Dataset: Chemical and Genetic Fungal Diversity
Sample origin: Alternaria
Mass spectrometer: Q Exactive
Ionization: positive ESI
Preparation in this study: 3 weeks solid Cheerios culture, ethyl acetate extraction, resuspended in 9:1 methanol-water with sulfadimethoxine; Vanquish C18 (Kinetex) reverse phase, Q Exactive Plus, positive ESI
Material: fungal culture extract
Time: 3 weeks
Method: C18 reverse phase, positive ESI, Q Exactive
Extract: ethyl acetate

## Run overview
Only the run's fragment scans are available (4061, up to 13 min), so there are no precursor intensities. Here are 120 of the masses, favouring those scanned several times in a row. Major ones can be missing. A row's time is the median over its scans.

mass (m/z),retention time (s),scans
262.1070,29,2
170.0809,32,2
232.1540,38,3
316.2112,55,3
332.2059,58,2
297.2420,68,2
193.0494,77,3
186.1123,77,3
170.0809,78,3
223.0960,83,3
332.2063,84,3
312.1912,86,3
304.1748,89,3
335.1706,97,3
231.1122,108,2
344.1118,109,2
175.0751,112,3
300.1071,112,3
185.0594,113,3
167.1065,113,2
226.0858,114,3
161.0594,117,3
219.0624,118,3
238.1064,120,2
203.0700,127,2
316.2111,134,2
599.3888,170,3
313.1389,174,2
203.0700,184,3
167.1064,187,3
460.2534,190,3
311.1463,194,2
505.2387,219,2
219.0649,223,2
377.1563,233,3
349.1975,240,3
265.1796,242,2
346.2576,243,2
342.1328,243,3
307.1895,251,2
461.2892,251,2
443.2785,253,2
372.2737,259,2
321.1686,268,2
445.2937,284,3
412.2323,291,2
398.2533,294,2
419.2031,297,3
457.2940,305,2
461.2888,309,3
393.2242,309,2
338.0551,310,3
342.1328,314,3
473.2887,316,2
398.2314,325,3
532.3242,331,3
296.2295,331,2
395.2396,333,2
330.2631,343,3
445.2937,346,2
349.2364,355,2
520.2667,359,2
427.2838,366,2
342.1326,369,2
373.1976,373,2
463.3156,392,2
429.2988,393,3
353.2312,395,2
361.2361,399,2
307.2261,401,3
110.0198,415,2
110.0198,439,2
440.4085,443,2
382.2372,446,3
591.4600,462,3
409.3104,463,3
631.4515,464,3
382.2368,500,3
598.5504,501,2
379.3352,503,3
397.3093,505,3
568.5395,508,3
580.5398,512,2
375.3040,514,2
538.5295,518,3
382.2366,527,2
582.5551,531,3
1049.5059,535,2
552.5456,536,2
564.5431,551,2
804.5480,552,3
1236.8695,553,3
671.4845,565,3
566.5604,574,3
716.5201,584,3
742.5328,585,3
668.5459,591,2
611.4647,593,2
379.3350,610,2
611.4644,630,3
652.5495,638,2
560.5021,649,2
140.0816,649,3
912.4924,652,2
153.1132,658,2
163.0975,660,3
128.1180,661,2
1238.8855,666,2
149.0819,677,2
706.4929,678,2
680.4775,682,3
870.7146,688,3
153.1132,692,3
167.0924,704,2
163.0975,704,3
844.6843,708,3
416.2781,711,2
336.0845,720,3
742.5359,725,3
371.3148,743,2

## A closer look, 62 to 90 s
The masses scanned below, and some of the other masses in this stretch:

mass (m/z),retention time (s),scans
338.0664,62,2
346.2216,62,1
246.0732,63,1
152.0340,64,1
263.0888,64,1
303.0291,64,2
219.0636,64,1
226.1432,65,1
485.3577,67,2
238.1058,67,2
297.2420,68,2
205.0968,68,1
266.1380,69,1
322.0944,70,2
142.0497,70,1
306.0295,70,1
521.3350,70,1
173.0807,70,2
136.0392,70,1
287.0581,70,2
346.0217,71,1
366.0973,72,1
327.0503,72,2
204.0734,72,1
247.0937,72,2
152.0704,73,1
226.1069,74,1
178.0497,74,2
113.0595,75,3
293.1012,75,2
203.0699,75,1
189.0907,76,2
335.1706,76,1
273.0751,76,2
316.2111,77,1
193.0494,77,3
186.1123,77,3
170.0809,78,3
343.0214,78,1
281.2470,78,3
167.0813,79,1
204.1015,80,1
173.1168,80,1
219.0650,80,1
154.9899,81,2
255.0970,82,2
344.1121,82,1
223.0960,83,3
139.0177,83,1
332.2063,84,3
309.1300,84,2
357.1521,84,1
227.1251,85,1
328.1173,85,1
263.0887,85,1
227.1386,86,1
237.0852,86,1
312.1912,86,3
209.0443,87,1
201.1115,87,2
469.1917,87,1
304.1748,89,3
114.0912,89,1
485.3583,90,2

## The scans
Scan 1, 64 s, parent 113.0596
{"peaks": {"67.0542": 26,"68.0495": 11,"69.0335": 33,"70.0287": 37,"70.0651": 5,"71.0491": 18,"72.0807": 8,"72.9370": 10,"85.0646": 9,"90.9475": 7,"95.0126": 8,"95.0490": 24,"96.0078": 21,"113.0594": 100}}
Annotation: Precursor loses H2O to 95.0490, CO to 85.0646, C2H2O to 71.0491, CH2O2 to 67.0542. Low-mass fragments fit 95.0490 C6H7O+, 85.0646 C5H9O+, 71.0491 C4H7O+, 70.0287 C3H4NO+, 69.0335 C4H5O+, 68.0495 C4H6N+, 67.0542 C5H7+.

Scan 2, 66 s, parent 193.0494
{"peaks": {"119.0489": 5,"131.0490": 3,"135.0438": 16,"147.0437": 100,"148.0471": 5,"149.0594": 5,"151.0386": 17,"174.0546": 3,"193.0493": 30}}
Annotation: C10H9O4+; most likely C10H8O4 as [M+H]+. No structure assigned.
Peak formulas, by exact mass: 119.0489 C8H7O+ | 135.0438 C8H7O2+ | 147.0437 C9H7O2+ | 149.0594 C9H9O2+ | 151.0386 C8H7O3+ | 193.0493 C10H9O4+ precursor

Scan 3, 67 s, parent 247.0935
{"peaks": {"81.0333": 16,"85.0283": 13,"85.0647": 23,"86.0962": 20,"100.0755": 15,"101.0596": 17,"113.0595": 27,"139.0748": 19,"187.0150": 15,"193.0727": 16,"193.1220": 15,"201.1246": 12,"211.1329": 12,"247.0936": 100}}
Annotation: Low-mass fragments fit 113.0595 C6H9O2+, 101.0596 C5H9O2+, 100.0755 C5H10NO+, 86.0962 C5H12N+, 85.0647 C5H9O+, 85.0283 C4H5O2+, 81.0333 C5H5O+. Commonly read as 86.0962 (leucine or isoleucine immonium), though other structures fit.

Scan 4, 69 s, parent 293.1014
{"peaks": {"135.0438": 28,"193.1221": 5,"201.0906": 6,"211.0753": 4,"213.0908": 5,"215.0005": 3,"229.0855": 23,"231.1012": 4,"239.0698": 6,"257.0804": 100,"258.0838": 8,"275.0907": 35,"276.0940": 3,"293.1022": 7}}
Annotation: Tentative: Altenuene (C15H16O6, [M+H]+), CC12CC(O)C(O)C=C1c1cc(OC)cc(O)c1C(=O)O2, or a close isomer. Belongs to Organoheterocyclic compounds > Benzopyrans.
Peak formulas, by exact mass: 201.0906 C13H13O2+ | 211.0753 C14H11O2+ | 213.0908 C14H13O2+ | 229.0855 C14H13O3+ | 231.1012 C14H15O3+ | 239.0698 C15H11O3+ | 257.0804 C15H13O4+ | 275.0907 C15H15O5+ | 293.1022 C15H17O6+ precursor

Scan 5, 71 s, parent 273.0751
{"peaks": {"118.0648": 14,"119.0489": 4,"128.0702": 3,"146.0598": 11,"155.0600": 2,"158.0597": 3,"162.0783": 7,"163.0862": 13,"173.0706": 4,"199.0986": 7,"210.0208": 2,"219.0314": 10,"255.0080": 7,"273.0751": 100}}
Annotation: Probably not a sample metabolite as such: calcium adduct ion, CaC9H17N2O5+.

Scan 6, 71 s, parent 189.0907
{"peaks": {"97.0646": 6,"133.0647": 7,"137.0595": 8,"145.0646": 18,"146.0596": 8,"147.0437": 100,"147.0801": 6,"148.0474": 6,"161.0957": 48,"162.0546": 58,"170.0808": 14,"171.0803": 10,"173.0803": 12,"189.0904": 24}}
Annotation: Ion formula C12H13O2+; adduct and structure open.
Peak formulas, by exact mass: 97.0646 C6H9O+ | 133.0647 C9H9O+ | 137.0595 C8H9O2+ | 145.0646 C10H9O+ | 147.0437 C9H7O2+ | 147.0801 C10H11O+ | 161.0957 C11H13O+ | 171.0803 C12H11O+ | 189.0904 C12H13O2+ precursor

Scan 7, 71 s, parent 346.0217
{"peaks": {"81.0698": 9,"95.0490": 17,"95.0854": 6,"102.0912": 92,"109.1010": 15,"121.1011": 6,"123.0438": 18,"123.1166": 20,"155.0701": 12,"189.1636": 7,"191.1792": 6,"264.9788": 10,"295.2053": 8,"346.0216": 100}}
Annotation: Low-mass fragments fit 155.0701 C8H11O3+, 123.1166 C9H15+, 123.0438 C7H7O2+, 109.1010 C8H13+, 102.0912 C5H12NO+, 95.0854 C7H11+, 95.0490 C6H7O+, 81.0698 C6H9+.

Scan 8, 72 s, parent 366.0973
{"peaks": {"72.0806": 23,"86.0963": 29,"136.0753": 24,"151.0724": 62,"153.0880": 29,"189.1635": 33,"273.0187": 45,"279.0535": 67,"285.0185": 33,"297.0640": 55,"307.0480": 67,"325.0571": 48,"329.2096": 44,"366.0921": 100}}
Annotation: Low-mass fragments fit 136.0753 C8H10NO+, 86.0963 C5H12N+, 72.0806 C4H10N+. Commonly read as 136.0753 (tyrosine immonium), 86.0963 (leucine or isoleucine immonium), though other structures fit.

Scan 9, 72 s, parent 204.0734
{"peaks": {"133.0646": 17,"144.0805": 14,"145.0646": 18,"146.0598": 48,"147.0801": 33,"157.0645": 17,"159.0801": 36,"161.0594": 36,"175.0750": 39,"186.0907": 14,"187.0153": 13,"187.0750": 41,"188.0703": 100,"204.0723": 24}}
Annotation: Ion formula C12H11O3+; adduct and structure open. The selected precursor is its M+1 isotope peak.

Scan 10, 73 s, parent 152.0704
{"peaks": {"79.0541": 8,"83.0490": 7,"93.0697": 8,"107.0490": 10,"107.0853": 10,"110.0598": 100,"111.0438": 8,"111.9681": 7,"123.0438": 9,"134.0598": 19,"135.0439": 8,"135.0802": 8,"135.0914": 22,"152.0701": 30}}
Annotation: Ion formula C8H10NO2+; adduct and structure open.
Peak formulas, by exact mass: 79.0541 C6H7+ | 83.0490 C5H7O+ | 93.0697 C7H9+ | 107.0490 C7H7O+ | 110.0598 C6H8NO+ | 111.0438 C6H7O2+ | 123.0438 C7H7O2+ | 134.0598 C8H8NO+ | 135.0439 C8H7O2+ | 152.0701 C8H10NO2+ precursor

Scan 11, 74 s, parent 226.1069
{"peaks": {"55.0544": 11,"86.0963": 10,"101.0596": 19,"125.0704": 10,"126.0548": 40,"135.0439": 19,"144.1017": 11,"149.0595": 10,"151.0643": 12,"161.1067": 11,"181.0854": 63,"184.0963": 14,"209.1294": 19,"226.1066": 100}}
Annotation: C11H16NO4+; most likely C11H15NO4 as [M+H]+. No structure assigned.
Peak formulas, by exact mass: 55.0544 C4H7+ | 86.0963 C5H12N+ | 101.0596 C5H9O2+ | 126.0548 C6H8NO2+ | 135.0439 C8H7O2+ | 144.1017 C7H14NO2+ | 149.0595 C9H9O2+ | 181.0854 C10H13O3+ | 184.0963 C9H14NO3+ | 226.1066 C11H16NO4+ precursor

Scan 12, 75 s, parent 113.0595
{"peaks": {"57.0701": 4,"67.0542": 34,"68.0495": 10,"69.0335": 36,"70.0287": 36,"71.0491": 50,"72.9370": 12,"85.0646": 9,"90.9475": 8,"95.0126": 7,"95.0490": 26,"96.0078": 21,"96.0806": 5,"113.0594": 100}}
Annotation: Ion formula C6H9O2+; adduct and structure open.
Peak formulas, by exact mass: 57.0701 C4H9+ | 67.0542 C5H7+ | 69.0335 C4H5O+ | 71.0491 C4H7O+ | 85.0646 C5H9O+ | 95.0490 C6H7O+ | 113.0594 C6H9O2+ precursor
Chance of each structure for C6H10O3 [M+H-H2O]+: (Hydroxyethyl)methacrylate, C=C(C)C(=O)OCCO, p=14% | other, p=86%

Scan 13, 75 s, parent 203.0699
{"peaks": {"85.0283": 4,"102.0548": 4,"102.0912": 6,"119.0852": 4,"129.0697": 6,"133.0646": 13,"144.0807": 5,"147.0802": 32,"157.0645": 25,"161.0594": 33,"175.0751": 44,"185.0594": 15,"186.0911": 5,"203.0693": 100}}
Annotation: Ion formula C12H11O3+; adduct and structure open.
Peak formulas, by exact mass: 85.0283 C4H5O2+ | 119.0852 C9H11+ | 129.0697 C10H9+ | 133.0646 C9H9O+ | 147.0802 C10H11O+ | 157.0645 C11H9O+ | 161.0594 C10H9O2+ | 175.0751 C11H11O2+ | 185.0594 C12H9O2+ | 203.0693 C12H11O3+ precursor

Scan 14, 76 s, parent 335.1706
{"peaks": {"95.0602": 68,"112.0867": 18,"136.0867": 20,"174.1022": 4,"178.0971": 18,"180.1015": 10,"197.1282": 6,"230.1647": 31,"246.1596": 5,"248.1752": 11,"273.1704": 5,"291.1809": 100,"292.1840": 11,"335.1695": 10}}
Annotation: Precursor loses CO2 to 291.1809. Candidate ion formulas, none certain: C16H23N4O4+, score 0.88. Top candidate: [M+H]+ of C16H22N4O4. Under C16H23N4O4+: assigned product ions: 291.1809 C15H23N4O2+, 273.1704 C15H21N4O+, 248.1752 C14H22N3O+, 246.1596 C14H20N3O+, 230.1647 C14H20N3+, 197.1282 C10H17N2O2+, 180.1015 C10H14NO2+, 178.0971 C9H12N3O+, 174.1022 C10H12N3+, 136.0867 C7H10N3+, 112.0867 C5H10N3+, 95.0602 C5H7N2+.

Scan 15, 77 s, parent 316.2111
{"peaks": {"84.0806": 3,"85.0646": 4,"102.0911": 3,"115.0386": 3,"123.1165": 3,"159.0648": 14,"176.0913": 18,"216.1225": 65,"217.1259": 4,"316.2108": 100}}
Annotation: Tentatively COC(=O)CCC(=O)OCCN1C(C)(C)CC(O)CC1(C)C (C16H29NO5, [M+H]+).
Peak formulas, by exact mass: 84.0806 C5H10N+ | 85.0646 C5H9O+ | 102.0911 C5H12NO+ | 115.0386 C5H7O3+ | 123.1165 C9H15+ | 159.0648 C7H11O4+ | 176.0913 C7H14NO4+ | 216.1225 C10H18NO4+ | 316.2108 C16H30NO5+ precursor
Chance of each structure for C16H29NO5 [M+H]+: COC(=O)CCC(=O)OCCN1C(C)(C)CC(O)CC1(C)C, p=66% | C=C(CC(=O)OC)OOCCN1C(C)(C)CC(O)CC1(C)C, p=6% | COC(=O)CCC(=O)OCCN1C(C)(C)CCC(O)C1(C)C, p=3% | other, p=25%

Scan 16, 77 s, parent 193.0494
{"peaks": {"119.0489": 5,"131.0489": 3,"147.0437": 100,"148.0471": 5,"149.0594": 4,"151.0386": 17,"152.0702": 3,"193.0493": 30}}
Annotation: C10H9O4+; most likely C10H8O4 as [M+H]+. No structure assigned.
Peak formulas, by exact mass: 119.0489 C8H7O+ | 147.0437 C9H7O2+ | 149.0594 C9H9O2+ | 151.0386 C8H7O3+ | 193.0493 C10H9O4+ precursor

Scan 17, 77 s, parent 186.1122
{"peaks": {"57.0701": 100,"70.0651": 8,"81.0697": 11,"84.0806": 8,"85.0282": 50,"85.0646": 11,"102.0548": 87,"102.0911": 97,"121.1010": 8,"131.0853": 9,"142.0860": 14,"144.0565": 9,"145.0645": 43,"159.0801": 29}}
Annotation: C9H16NO3+; most likely C9H15NO3 as [M+H]+. No structure assigned.
Peak formulas, by exact mass: 57.0701 C4H9+ | 70.0651 C4H8N+ | 81.0697 C6H9+ | 84.0806 C5H10N+ | 85.0282 C4H5O2+ | 85.0646 C5H9O+ | 102.0548 C4H8NO2+ | 102.0911 C5H12NO+ | 142.0860 C7H12NO2+
Chance of each structure for C9H15NO3 [M+H]+: CC(=O)CC(=O)NC(=O)CC(C)C (in silico), p=7% | 2-methyl-N-(3-oxobutanoyl)butanamide, CCC(C)C(=O)NC(=O)CC(C)=O, p=6% | N-(3-oxobutanoyl)pentanamide, CCCCC(=O)NC(=O)CC(C)=O, p=4% | other, p=83%

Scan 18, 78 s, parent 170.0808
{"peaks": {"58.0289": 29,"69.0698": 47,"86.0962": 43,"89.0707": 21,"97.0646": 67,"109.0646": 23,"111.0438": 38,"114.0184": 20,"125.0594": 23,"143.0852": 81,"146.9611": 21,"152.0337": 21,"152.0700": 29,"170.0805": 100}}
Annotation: C8H12NO3+; most likely C8H11NO3 as [M+H]+. No structure assigned.
Peak formulas, by exact mass: 58.0289 C2H4NO+ | 69.0698 C5H9+ | 86.0962 C5H12N+ | 97.0646 C6H9O+ | 109.0646 C7H9O+ | 111.0438 C6H7O2+ | 114.0184 C4H4NO3+ | 125.0594 C7H9O2+ | 152.0700 C8H10NO2+ | 170.0805 C8H12NO3+ precursor

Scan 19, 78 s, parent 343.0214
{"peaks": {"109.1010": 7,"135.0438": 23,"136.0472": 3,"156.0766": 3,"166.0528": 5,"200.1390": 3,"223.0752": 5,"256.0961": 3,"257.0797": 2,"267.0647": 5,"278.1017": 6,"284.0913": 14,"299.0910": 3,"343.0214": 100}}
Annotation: Best ion formula, uncertain: C12H14Cl2N2NaO4+. This ion alone may not settle the call.

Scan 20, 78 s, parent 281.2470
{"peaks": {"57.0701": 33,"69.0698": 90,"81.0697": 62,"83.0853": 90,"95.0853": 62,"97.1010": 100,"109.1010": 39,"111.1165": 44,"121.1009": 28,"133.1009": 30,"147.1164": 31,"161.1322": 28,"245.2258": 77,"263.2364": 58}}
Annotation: [M+H]+ of FA 18:2, C18H32O2; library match, given at the level the spectrum supports. Double-bond position and branching are not determined. Compound class: fatty acid.
Peak formulas, by exact mass: 57.0701 C4H9+ | 69.0698 C5H9+ | 81.0697 C6H9+ | 83.0853 C6H11+ | 95.0853 C7H11+ | 97.1010 C7H13+ | 109.1010 C8H13+ | 111.1165 C8H15+ | 133.1009 C10H13+ | 147.1164 C11H15+ | 245.2258 C18H29+ | 263.2364 C18H31O+

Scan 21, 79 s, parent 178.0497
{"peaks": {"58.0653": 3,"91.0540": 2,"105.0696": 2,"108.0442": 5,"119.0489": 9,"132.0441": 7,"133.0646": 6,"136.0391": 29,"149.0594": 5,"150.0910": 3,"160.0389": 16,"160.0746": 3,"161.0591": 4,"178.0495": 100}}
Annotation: C9H8NO3+; most likely C9H7NO3 as [M+H]+. No structure assigned.
Peak formulas, by exact mass: 91.0540 C7H7+ | 108.0442 C6H6NO+ | 119.0489 C8H7O+ | 132.0441 C8H6NO+ | 136.0391 C7H6NO2+ | 160.0389 C9H6NO2+ | 178.0495 C9H8NO3+ precursor
Chance of each structure for C9H7NO3 [M+H]+: 4,6-dihydroxy-1H-quinolin-2-one, O=c1cc(O)c2cc(O)ccc2[nH]1, p=12% | other, p=88%

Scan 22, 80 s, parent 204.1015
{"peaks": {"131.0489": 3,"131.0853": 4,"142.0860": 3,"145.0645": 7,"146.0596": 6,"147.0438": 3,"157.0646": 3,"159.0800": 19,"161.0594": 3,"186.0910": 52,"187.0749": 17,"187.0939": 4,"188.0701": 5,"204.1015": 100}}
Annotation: Ion formula C12H14NO2+; adduct and structure open.
Peak formulas, by exact mass: 131.0489 C9H7O+ | 131.0853 C10H11+ | 145.0645 C10H9O+ | 146.0596 C9H8NO+ | 147.0438 C9H7O2+ | 157.0646 C11H9O+ | 159.0800 C11H11O+ | 161.0594 C10H9O2+ | 186.0910 C12H12NO+ | 187.0749 C12H11O2+ | 188.0701 C11H10NO2+ | 204.1015 C12H14NO2+ precursor

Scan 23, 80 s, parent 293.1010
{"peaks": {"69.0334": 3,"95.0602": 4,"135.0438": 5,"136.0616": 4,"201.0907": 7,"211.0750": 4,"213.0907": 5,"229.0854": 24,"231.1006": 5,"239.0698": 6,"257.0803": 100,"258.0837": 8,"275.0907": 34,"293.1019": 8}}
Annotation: [M+H]+ of C15H16O6. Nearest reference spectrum Altenuene, COc1cc(O)c2c(c1)C1=CC(O)C(O)CC1(C)OC2=O; the fit is partial, so an isomer is as likely. Class: Organoheterocyclic compounds > Benzopyrans.
Peak formulas, by exact mass: 69.0334 C4H5O+ | 201.0907 C13H13O2+ | 211.0750 C14H11O2+ | 213.0907 C14H13O2+ | 229.0854 C14H13O3+ | 231.1006 C14H15O3+ | 239.0698 C15H11O3+ | 257.0803 C15H13O4+ | 275.0907 C15H15O5+ | 293.1019 C15H17O6+ precursor

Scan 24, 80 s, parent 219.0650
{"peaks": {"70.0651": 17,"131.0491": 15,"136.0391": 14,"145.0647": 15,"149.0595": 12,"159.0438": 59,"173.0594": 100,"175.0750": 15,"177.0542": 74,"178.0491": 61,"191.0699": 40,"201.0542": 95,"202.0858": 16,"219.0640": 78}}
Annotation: Formula C12H10O4 ([M+H]+), rings plus double bonds: 8. No structure assigned.
Peak formulas, by exact mass: 131.0491 C9H7O+ | 145.0647 C10H9O+ | 149.0595 C9H9O2+ | 159.0438 C10H7O2+ | 173.0594 C11H9O2+ | 175.0750 C11H11O2+ | 177.0542 C10H9O3+ | 191.0699 C11H11O3+ | 201.0542 C12H9O3+ | 219.0640 C12H11O4+ precursor

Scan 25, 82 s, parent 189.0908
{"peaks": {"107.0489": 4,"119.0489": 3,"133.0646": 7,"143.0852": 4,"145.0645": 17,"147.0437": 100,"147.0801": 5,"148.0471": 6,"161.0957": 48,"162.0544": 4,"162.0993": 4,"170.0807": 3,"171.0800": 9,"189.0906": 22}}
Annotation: Ion formula C12H13O2+; adduct and structure open.
Peak formulas, by exact mass: 133.0646 C9H9O+ | 143.0852 C11H11+ | 145.0645 C10H9O+ | 147.0437 C9H7O2+ | 147.0801 C10H11O+ | 161.0957 C11H13O+ | 171.0800 C12H11O+ | 189.0906 C12H13O2+ precursor

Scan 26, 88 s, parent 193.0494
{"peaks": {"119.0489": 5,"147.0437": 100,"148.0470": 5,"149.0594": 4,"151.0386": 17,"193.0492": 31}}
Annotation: C10H9O4+; most likely C10H8O4 as [M+H]+. No structure assigned.
Peak formulas, by exact mass: 119.0489 C8H7O+ | 147.0437 C9H7O2+ | 151.0386 C8H7O3+ | 193.0492 C10H9O4+ precursor

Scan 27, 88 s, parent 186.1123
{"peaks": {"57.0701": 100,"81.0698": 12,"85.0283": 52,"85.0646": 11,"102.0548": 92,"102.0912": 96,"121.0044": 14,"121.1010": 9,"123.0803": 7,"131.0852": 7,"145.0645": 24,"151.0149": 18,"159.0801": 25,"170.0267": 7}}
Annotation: Ion formula C9H16NO3+; adduct and structure open.
Peak formulas, by exact mass: 57.0701 C4H9+ | 81.0698 C6H9+ | 85.0283 C4H5O2+ | 85.0646 C5H9O+ | 102.0548 C4H8NO2+ | 102.0912 C5H12NO+ | 123.0803 C8H11O+

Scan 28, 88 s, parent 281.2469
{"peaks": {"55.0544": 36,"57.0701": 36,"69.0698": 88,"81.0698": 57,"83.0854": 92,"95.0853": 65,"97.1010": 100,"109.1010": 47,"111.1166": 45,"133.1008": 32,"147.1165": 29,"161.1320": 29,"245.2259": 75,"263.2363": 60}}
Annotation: Ion formula C18H33O2+; adduct and structure open. Likely class: Fatty Acyls.
Peak formulas, by exact mass: 55.0544 C4H7+ | 57.0701 C4H9+ | 69.0698 C5H9+ | 81.0698 C6H9+ | 83.0854 C6H11+ | 95.0853 C7H11+ | 97.1010 C7H13+ | 109.1010 C8H13+ | 111.1166 C8H15+ | 133.1008 C10H13+ | 147.1165 C11H15+ | 245.2259 C18H29+ | 263.2363 C18H31O+

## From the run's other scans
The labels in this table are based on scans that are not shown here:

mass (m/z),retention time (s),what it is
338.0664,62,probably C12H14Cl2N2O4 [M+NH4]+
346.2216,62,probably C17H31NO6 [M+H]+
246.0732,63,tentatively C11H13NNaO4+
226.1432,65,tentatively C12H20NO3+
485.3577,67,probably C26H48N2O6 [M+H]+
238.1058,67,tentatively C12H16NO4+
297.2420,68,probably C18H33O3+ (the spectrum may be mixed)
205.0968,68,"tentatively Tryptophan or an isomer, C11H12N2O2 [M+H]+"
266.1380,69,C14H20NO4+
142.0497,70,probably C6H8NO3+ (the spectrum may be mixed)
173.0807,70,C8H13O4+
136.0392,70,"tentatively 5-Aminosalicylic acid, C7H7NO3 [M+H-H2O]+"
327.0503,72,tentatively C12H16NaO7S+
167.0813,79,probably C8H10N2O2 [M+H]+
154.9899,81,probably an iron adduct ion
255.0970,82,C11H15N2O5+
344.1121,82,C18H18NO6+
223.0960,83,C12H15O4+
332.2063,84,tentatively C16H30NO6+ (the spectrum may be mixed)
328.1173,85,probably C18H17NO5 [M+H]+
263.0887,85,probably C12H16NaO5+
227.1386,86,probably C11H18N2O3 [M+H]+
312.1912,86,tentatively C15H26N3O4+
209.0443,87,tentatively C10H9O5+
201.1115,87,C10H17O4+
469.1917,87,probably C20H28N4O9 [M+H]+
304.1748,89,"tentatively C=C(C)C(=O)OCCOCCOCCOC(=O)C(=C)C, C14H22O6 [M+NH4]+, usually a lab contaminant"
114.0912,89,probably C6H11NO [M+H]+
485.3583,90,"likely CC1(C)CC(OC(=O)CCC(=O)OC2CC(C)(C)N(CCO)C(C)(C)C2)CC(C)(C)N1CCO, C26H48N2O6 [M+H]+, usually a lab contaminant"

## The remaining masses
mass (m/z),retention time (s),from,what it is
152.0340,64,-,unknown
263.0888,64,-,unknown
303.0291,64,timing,probably [M+H-H2O]+ of the molecule that gives 338.0664 (C12H14Cl2N2O4)
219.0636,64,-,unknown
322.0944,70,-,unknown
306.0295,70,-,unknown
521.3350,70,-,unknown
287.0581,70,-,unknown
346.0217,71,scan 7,unknown
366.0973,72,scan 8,unknown
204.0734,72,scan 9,perhaps an isotope peak of C12H11O3+
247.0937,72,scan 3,unknown
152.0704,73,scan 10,C8H10NO2+
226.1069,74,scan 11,probably C11H15NO4 [M+H]+
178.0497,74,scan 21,probably C9H7NO3 [M+H]+
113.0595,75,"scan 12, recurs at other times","C6H9O2+ (perhaps background, or a peak's tail)"
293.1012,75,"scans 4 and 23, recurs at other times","tentatively Altenuene or an isomer, C15H16O6 [M+H]+ (perhaps background, or a peak's tail)"
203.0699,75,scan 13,C12H11O3+
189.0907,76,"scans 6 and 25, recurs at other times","C12H13O2+ (perhaps background, or a peak's tail)"
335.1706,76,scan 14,unknown
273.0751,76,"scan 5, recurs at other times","probably a calcium adduct ion (perhaps background, or a peak's tail)"
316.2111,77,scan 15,"tentatively COC(=O)CCC(=O)OCCN1C(C)(C)CC(O)CC1(C)C, C16H29NO5 [M+H]+, usually a lab contaminant"
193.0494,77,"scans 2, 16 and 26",probably C10H8O4 [M+H]+
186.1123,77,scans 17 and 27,probably C9H15NO3 [M+H]+
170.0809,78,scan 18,probably C8H11NO3 [M+H]+
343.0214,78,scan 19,tentatively C12H14Cl2N2NaO4+
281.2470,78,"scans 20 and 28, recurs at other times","putatively FA 18:2, C18H32O2 [M+H]+ (perhaps background, or a peak's tail)"
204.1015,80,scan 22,C12H14NO2+
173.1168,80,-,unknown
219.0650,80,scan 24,probably C12H10O4 [M+H]+
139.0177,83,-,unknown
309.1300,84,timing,"probably [M+Na]+ of the molecule that gives 304.1748 (tentatively C=C(C)C(=O)OCCOCCOCCOC(=O)C(=C)C), usually a lab contaminant"
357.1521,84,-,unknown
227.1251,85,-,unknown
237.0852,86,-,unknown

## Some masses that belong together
- At 62 s, 2 masses probably come from one molecule, C12H14Cl2N2O4: 338.0664 [M+NH4]+ and 303.0291 [M+H-H2O]+.
- At 89 s, 2 masses probably come from one molecule, tentatively C=C(C)C(=O)OCCOCCOCCOC(=O)C(=C)C (C14H22O6), usually a lab contaminant: 304.1748 [M+NH4]+ and 309.1300 [M+Na]+.